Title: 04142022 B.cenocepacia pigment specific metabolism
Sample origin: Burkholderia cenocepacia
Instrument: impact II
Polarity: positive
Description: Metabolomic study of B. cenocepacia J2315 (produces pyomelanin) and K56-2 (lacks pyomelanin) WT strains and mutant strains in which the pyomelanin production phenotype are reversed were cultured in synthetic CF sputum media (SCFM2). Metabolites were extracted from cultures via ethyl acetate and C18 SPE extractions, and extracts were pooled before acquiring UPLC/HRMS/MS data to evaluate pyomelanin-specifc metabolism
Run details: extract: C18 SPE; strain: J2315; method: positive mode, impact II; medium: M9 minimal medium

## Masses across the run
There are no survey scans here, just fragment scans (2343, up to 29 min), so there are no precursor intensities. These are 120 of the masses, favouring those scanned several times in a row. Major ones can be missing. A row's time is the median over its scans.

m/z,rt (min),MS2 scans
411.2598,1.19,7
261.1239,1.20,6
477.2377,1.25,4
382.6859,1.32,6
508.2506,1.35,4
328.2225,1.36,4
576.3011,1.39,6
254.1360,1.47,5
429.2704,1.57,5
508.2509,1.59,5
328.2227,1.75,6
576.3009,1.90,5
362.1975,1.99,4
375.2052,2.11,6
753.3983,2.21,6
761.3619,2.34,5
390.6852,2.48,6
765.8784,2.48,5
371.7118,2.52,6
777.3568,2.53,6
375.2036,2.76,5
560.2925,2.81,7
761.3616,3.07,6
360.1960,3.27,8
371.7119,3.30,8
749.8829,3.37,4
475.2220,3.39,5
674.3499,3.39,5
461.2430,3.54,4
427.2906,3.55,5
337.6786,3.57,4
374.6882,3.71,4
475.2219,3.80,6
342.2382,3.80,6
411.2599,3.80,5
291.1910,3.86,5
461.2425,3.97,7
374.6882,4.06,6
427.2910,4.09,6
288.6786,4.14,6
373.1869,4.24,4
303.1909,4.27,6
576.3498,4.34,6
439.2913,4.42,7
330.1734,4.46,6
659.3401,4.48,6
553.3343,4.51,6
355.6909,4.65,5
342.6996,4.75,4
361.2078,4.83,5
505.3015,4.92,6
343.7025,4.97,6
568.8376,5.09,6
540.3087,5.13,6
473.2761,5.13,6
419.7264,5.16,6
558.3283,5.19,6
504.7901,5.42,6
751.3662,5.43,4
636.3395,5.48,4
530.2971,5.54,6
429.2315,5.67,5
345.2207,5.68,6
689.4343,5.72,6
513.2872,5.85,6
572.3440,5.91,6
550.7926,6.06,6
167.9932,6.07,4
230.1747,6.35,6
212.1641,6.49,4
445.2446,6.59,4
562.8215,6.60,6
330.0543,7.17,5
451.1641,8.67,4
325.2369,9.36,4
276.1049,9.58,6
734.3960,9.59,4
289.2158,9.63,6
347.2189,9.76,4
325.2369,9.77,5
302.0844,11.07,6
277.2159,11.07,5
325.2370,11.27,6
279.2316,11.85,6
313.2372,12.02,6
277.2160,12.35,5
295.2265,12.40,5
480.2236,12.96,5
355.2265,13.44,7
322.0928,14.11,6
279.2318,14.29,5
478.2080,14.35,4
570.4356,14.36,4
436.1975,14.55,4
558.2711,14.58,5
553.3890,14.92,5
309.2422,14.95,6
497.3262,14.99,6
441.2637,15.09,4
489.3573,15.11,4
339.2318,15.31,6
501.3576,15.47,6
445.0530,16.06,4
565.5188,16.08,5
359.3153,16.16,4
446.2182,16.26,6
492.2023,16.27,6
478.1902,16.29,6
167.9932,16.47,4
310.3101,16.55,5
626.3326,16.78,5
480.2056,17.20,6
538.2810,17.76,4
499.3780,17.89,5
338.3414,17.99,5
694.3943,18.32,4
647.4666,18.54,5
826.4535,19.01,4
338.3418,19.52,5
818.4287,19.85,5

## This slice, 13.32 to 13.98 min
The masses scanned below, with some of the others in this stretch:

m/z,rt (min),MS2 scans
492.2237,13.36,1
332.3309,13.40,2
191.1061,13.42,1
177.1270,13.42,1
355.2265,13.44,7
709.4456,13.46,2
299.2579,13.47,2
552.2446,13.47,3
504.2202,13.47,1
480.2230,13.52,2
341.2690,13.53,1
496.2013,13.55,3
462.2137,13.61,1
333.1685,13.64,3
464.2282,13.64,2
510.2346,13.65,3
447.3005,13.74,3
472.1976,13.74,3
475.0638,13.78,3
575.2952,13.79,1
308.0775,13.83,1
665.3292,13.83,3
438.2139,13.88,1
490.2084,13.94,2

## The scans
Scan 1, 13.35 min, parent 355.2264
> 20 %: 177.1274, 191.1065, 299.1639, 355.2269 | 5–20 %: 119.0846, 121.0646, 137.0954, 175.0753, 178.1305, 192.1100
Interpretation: C23H31O3+; most likely C23H30O3 as [M+H]+. No structure assigned. Estimated probability 0.97.
Fragment ions: 119.0846: C9H11+ | 121.0646: C8H9O+ | 137.0954: C9H13O+ | 175.0753: C11H11O2+ | 177.1274: C12H17O+ | 191.1065: C12H15O2+ | 299.1639: C19H23O3+ loss of C4H8 | 355.2269: precursor
Possible structures for C23H30O3 [M+H]+ (probability): Cc1cc(C(C)(C)C)cc(Cc2cc(C(C)(C)C)cc(C=O)c2O)c1O: 0.14 | not listed: 0.86

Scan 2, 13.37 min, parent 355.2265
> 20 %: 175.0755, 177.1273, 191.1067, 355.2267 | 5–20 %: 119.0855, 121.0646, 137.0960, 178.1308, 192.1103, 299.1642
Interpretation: C23H31O3+; most likely C23H30O3 as [M+H]+. No structure assigned. Estimated probability 0.97. Class: Benzene and substituted derivatives.
Fragment ions: 119.0855: C9H11+ | 121.0646: C8H9O+ | 137.0960: C9H13O+ | 175.0755: C11H11O2+ | 177.1273: C12H17O+ | 191.1067: C12H15O2+ | 299.1642: C19H23O3+ loss of C4H8 | 355.2267: precursor
Possible structures for C23H30O3 [M+H]+ (probability): Cc1cc(C(C)(C)C)cc(Cc2cc(C(C)(C)C)cc(C=O)c2O)c1O: 0.14 | not listed: 0.86

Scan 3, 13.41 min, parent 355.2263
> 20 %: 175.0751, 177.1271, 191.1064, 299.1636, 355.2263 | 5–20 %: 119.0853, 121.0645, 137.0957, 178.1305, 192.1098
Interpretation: C23H31O3+; most likely C23H30O3 as [M+H]+. No structure assigned. Estimated probability 0.97. Class: Benzene and substituted derivatives.
Fragment ions: 119.0853: C9H11+ | 121.0645: C8H9O+ | 137.0957: C9H13O+ | 175.0751: C11H11O2+ | 177.1271: C12H17O+ | 191.1064: C12H15O2+ | 299.1636: C19H23O3+ loss of C4H8 | 355.2263: precursor
Possible structures for C23H30O3 [M+H]+ (probability): Cc1cc(C(C)(C)C)cc(Cc2cc(C(C)(C)C)cc(C=O)c2O)c1O: 0.14 | not listed: 0.86

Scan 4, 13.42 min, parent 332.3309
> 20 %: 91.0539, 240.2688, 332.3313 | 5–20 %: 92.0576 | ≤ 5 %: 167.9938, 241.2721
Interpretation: [M]+ of C23H42N: Benzyl-dimethyl-tetradecylammonium, CCCCCCCCCCCCCC[N+](C)(C)Cc1ccccc1, or an isomer much like it. Estimated probability 0.94. Class: Benzene and substituted derivatives.
Fragment ions: 91.0539: C7H7+ | 240.2688: C16H34N+ loss of C7H8 | 332.3313: precursor

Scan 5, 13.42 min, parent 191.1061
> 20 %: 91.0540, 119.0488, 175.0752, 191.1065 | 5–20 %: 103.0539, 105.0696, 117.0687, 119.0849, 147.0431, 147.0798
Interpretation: Ion formula C12H15O2+; adduct and structure open. Estimated probability 1.00. Class: Benzene and substituted derivatives.
Fragment ions: 91.0540: C7H7+ | 103.0539: C8H7+ loss of C4H8O2 | 105.0696: C8H9+ loss of C4H6O2 | 117.0687: C9H9+ loss of C3H6O2 | 119.0488: C8H7O+ loss of C4H8O | 119.0849: C9H11+ loss of C3H4O2 | 147.0431: C9H7O2+ loss of C3H8 | 147.0798: C10H11O+ loss of C2H4O | 175.0752: C11H11O2+ loss of CH4 | 191.1065: precursor

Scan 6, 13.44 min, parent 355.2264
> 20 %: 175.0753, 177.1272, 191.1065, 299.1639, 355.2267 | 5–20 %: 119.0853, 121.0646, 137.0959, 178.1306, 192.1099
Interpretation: C23H31O3+; most likely C23H30O3 as [M+H]+. No structure assigned. Estimated probability 0.97. Class: Benzene and substituted derivatives.
Fragment ions: 119.0853: C9H11+ | 121.0646: C8H9O+ | 137.0959: C9H13O+ | 175.0753: C11H11O2+ | 177.1272: C12H17O+ | 191.1065: C12H15O2+ | 299.1639: C19H23O3+ loss of C4H8 | 355.2267: precursor
Possible structures for C23H30O3 [M+H]+ (probability): Cc1cc(C(C)(C)C)cc(Cc2cc(C(C)(C)C)cc(C=O)c2O)c1O: 0.14 | not listed: 0.86

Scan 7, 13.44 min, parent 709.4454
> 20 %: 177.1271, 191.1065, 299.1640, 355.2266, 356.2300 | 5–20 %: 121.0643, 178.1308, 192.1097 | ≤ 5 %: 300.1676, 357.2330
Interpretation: Elutes with scan 1, and the two masses fit one molecule, C23H30O3, as [M+H]+ there and [2M+H]+ here. That would make the ion C46H61O6+.
Fragment ions: 121.0643: C8H9O+ | 177.1271: C12H17O+ | 191.1065: C12H15O2+ | 299.1640: C19H23O3+ | 355.2266: C23H31O3+

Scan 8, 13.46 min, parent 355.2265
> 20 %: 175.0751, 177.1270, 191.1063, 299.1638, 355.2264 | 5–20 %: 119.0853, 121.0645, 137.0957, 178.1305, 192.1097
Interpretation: C23H31O3+; most likely C23H30O3 as [M+H]+. No structure assigned. Estimated probability 0.97. Class: Benzene and substituted derivatives.
Fragment ions: 119.0853: C9H11+ | 121.0645: C8H9O+ | 137.0957: C9H13O+ | 175.0751: C11H11O2+ | 177.1270: C12H17O+ | 191.1063: C12H15O2+ | 299.1638: C19H23O3+ loss of C4H8 | 355.2264: precursor
Possible structures for C23H30O3 [M+H]+ (probability): Cc1cc(C(C)(C)C)cc(Cc2cc(C(C)(C)C)cc(C=O)c2O)c1O: 0.14 | not listed: 0.86

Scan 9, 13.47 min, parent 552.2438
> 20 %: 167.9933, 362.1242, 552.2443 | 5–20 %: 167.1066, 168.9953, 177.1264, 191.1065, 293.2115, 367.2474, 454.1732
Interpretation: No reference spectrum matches. Formula candidates: C28H42NO6S2+ 0.34. By mass alone: 167.1066 C10H15O2+.

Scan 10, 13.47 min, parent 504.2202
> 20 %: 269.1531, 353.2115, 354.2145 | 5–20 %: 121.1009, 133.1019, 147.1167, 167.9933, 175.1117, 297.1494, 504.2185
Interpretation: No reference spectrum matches. Formula: undetermined. By mass alone: 147.1167 C11H15+, 121.1009 C9H13+.

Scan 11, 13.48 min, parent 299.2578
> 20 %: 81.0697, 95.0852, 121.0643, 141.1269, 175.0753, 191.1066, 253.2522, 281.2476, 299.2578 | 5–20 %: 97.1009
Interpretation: C18H35O3+; most likely C18H34O3 as [M+H]+. No structure assigned. Estimated probability 0.77.
Fragment ions: 81.0697: C6H9+ | 95.0852: C7H11+ | 97.1009: C7H13+ | 121.0643: C8H9O+ | 141.1269: C9H17O+ | 253.2522: C17H33O+ loss of CH2O2 | 281.2476: C18H33O2+ loss of H2O | 299.2578: precursor

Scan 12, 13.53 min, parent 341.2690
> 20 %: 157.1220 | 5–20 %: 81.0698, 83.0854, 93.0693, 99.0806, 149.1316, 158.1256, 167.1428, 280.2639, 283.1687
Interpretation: Best ion formula, uncertain: C20H37O4+. Estimated probability 0.69.
Fragment ions: 81.0698: C6H9+ | 83.0854: C6H11+ | 93.0693: C7H9+ | 99.0806: C6H11O+ | 149.1316: C11H17+ | 157.1220: C9H17O2+ | 167.1428: C11H19O+
Possible structures for C20H36O4 [M+H]+ (probability): [(2S)-1-hexanoyloxypropan-2-yl] undec-10-enoate, C=CCCCCCCCCC(=O)OC(C)COC(=O)CCCCC: 0.11 | not listed: 0.89

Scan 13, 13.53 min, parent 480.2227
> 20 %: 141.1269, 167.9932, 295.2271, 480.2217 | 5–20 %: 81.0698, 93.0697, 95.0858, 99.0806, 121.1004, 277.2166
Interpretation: C25H38NO4S2+; most likely C25H37NO4S2 as [M+H]+. No structure assigned. Estimated probability 0.75. Class: Benzothiazoles.
Fragment ions: 81.0698: C6H9+ | 93.0697: C7H9+ | 95.0858: C7H11+ | 99.0806: C6H11O+ | 121.1004: C9H13+ | 141.1269: C9H17O+ | 167.9932: C7H6NS2+ | 277.2166: C18H29O2+ | 295.2271: C18H31O3+ | 480.2217: precursor

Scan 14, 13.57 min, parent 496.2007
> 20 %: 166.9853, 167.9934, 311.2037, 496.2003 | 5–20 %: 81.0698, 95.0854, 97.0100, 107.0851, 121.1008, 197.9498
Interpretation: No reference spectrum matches. Formula: undetermined. By mass alone: 121.1008 C9H13+, 107.0851 C8H11+, 95.0854 C7H11+, 81.0698 C6H9+.

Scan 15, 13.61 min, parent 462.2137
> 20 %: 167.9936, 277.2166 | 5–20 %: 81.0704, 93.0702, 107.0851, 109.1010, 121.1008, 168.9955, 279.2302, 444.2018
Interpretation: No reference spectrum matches. Formula: undetermined. By mass alone: 121.1008 C9H13+, 109.1010 C8H13+, 107.0851 C8H11+, 93.0702 C7H9+.

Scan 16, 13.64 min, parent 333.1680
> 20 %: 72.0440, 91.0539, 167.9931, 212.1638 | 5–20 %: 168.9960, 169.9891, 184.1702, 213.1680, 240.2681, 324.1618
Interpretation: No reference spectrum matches. Formula: undetermined. By mass alone: 91.0539 C7H7+, 72.0440 C3H6NO+. Possible markers: 91.0539 (benzyl or tropylium).

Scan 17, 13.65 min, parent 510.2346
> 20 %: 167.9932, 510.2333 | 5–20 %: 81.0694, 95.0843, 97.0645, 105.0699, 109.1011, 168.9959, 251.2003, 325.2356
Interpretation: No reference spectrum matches. Formula: undetermined. By mass alone: 109.1011 C8H13+, 105.0699 C8H9+, 97.0645 C6H9O+, 81.0694 C6H9+.

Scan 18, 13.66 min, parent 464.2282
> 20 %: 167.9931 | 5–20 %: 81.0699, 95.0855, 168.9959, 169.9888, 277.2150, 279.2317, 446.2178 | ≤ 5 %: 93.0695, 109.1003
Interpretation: C25H38NO3S2+; most likely C25H37NO3S2 as [M+H]+. No structure assigned. Estimated probability 0.75. Class: Benzothiazoles.
Fragment ions: 81.0699: C6H9+ | 93.0695: C7H9+ | 95.0855: C7H11+ | 109.1003: C8H13+ | 167.9931: C7H6NS2+ | 277.2150: C18H29O2+ | 279.2317: C18H31O2+ | 446.2178: C25H36NO2S2+ loss of H2O
Possible structures for C25H37NO3S2 [M+H]+ (probability): O=C(O)CCCCCCCCCCCCCCCCC(=O)Sc1nc2ccccc2s1 (in silico): 0.17 | not listed: 0.83

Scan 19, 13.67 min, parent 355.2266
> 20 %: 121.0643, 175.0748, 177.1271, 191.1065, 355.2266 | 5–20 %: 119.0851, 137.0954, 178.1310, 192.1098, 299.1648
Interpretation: C23H31O3+; most likely C23H30O3 as [M+H]+. No structure assigned. Estimated probability 0.97. Class: Benzene and substituted derivatives.
Fragment ions: 119.0851: C9H11+ | 121.0643: C8H9O+ | 137.0954: C9H13O+ | 175.0748: C11H11O2+ | 177.1271: C12H17O+ | 191.1065: C12H15O2+ | 355.2266: precursor
Possible structures for C23H30O3 [M+H]+ (probability): Cc1cc(C(C)(C)C)cc(Cc2cc(C(C)(C)C)cc(C=O)c2O)c1O: 0.14 | not listed: 0.86

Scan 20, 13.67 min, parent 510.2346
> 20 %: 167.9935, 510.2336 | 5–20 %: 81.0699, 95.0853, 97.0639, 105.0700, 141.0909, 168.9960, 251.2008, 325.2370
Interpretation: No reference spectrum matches. Formula: undetermined. By mass alone: 141.0909 C8H13O2+, 105.0700 C8H9+, 95.0853 C7H11+, 81.0699 C6H9+.

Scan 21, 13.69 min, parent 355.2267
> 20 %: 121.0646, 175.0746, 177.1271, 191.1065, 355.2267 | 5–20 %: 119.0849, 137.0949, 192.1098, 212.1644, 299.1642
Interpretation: C23H31O3+; most likely C23H30O3 as [M+H]+. No structure assigned. Estimated probability 0.96. Class: Benzene and substituted derivatives.
Fragment ions: 119.0849: C9H11+ | 121.0646: C8H9O+ | 137.0949: C9H13O+ | 175.0746: C11H11O2+ | 177.1271: C12H17O+ | 191.1065: C12H15O2+ | 299.1642: C19H23O3+ loss of C4H8 | 355.2267: precursor
Possible structures for C23H30O3 [M+H]+ (probability): Cc1cc(C(C)(C)C)cc(Cc2cc(C(C)(C)C)cc(C=O)c2O)c1O: 0.14 | not listed: 0.86

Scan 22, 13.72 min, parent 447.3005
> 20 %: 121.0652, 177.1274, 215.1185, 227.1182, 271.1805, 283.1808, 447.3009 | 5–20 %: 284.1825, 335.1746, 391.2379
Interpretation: C29H39N2O2+; most likely C29H38N2O2 as [M+H]+. No structure assigned. Estimated probability 0.78.
Fragment ions: 121.0652: C8H9O+ | 177.1274: C12H17O+ | 227.1182: C14H15N2O+ | 271.1805: C17H23N2O+ | 283.1808: C18H23N2O+ | 335.1746: C21H23N2O2+ | 391.2379: C25H31N2O2+ loss of C4H8 | 447.3009: precursor

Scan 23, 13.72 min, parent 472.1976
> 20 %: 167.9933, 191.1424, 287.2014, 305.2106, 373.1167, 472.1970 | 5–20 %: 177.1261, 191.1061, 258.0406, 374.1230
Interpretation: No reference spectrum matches. Formula: undetermined.

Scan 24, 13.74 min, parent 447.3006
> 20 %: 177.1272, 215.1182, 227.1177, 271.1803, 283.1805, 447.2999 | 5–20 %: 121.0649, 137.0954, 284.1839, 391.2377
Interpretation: C29H39N2O2+; most likely C29H38N2O2 as [M+H]+. No structure assigned. Estimated probability 0.78.
Fragment ions: 121.0649: C8H9O+ | 137.0954: C9H13O+ | 177.1272: C12H17O+ | 215.1182: C13H15N2O+ | 227.1177: C14H15N2O+ | 271.1803: C17H23N2O+ | 283.1805: C18H23N2O+ | 391.2377: C25H31N2O2+ loss of C4H8 | 447.2999: precursor

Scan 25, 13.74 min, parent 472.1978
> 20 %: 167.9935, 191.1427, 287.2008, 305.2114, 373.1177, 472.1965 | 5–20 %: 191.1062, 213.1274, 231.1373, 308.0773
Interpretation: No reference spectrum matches. Formula: undetermined.

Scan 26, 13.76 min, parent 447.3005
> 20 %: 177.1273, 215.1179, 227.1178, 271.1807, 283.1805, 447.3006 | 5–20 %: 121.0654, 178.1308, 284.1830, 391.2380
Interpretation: C29H39N2O2+; most likely C29H38N2O2 as [M+H]+. No structure assigned. Estimated probability 0.78.
Fragment ions: 121.0654: C8H9O+ | 177.1273: C12H17O+ | 215.1179: C13H15N2O+ | 227.1178: C14H15N2O+ | 271.1807: C17H23N2O+ | 283.1805: C18H23N2O+ | 391.2380: C25H31N2O2+ loss of C4H8 | 447.3006: precursor

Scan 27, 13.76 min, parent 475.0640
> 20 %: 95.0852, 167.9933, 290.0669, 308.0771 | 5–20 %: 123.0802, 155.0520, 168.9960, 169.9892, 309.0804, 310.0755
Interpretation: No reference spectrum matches. Formula: undetermined. By mass alone: 123.0802 C8H11O+, 95.0852 C7H11+.

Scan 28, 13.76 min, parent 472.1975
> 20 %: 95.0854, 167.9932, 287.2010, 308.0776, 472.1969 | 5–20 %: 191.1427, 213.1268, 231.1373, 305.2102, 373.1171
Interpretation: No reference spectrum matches. Formula: undetermined. By mass alone: 95.0854 C7H11+.

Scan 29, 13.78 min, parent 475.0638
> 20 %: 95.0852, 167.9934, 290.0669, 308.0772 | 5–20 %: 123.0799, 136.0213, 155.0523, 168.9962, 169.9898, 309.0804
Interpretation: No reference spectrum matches. Formula: undetermined. By mass alone: 123.0799 C8H11O+, 95.0852 C7H11+.

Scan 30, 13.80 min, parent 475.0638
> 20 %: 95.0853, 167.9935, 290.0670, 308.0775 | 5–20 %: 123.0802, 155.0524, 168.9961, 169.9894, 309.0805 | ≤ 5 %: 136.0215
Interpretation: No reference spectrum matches. Formula: undetermined. By mass alone: 123.0802 C8H11O+, 95.0853 C7H11+.

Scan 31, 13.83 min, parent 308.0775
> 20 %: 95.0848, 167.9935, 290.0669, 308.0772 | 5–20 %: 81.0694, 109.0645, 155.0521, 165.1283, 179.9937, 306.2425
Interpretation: Best ion formula, uncertain: C15H18NO2S2+. Estimated probability 0.65.
Fragment ions: 81.0694: C6H9+ | 95.0848: C7H11+ | 109.0645: C7H9O+ | 155.0521: C8H11OS+ | 167.9935: C7H6NS2+ | 179.9937: C8H6NS2+ | 290.0669: C15H16NOS2+ loss of H2O | 308.0772: precursor

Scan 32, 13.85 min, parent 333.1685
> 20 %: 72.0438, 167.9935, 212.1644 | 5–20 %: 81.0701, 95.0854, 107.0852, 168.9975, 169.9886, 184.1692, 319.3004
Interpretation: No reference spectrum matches. Formula: undetermined. By mass alone: 107.0852 C8H11+, 95.0854 C7H11+, 81.0701 C6H9+, 72.0438 C3H6NO+.

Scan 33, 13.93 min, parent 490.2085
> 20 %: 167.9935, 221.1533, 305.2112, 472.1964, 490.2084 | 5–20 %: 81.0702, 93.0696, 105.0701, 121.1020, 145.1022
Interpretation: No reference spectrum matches. Formula: undetermined. Precursor loses H2O to 472.1964. By mass alone: 105.0701 C8H9+, 93.0696 C7H9+, 81.0702 C6H9+.

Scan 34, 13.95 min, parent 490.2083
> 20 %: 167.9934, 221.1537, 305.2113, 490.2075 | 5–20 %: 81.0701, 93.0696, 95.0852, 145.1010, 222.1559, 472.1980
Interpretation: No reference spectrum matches. Formula: undetermined. Precursor loses H2O to 472.1980. By mass alone: 145.1010 C11H13+, 95.0852 C7H11+, 93.0696 C7H9+, 81.0701 C6H9+.

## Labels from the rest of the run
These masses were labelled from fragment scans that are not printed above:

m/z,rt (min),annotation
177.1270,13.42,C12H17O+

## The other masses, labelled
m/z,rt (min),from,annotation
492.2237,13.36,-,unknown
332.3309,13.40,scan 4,"Benzyl-dimethyl-tetradecylammonium or an isomer, C23H42N [M]+, usually a lab contaminant"
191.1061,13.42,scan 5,C12H15O2+
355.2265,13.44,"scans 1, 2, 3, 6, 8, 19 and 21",probably C23H30O3 [M+H]+
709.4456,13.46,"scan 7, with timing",probably [2M+H]+ of the molecule that gives 355.2265 (C23H30O3)
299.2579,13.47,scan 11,probably C18H34O3 [M+H]+
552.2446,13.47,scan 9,unknown
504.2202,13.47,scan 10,unknown
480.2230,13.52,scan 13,probably C25H37NO4S2 [M+H]+
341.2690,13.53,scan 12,tentatively C20H37O4+
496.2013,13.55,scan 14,unknown
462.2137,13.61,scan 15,unknown
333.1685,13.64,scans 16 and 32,unknown
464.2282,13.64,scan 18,probably C25H37NO3S2 [M+H]+
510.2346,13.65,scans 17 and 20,unknown
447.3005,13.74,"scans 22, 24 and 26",probably C29H38N2O2 [M+H]+
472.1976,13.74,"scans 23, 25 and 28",unknown
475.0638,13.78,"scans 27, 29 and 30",unknown
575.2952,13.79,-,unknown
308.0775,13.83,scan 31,tentatively C15H18NO2S2+
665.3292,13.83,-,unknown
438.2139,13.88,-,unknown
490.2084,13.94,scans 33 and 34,unknown

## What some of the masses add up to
- At 13.44 min, 2 masses probably come from one molecule, C23H30O3: 355.2265 [M+H]+ and 709.4456 [2M+H]+.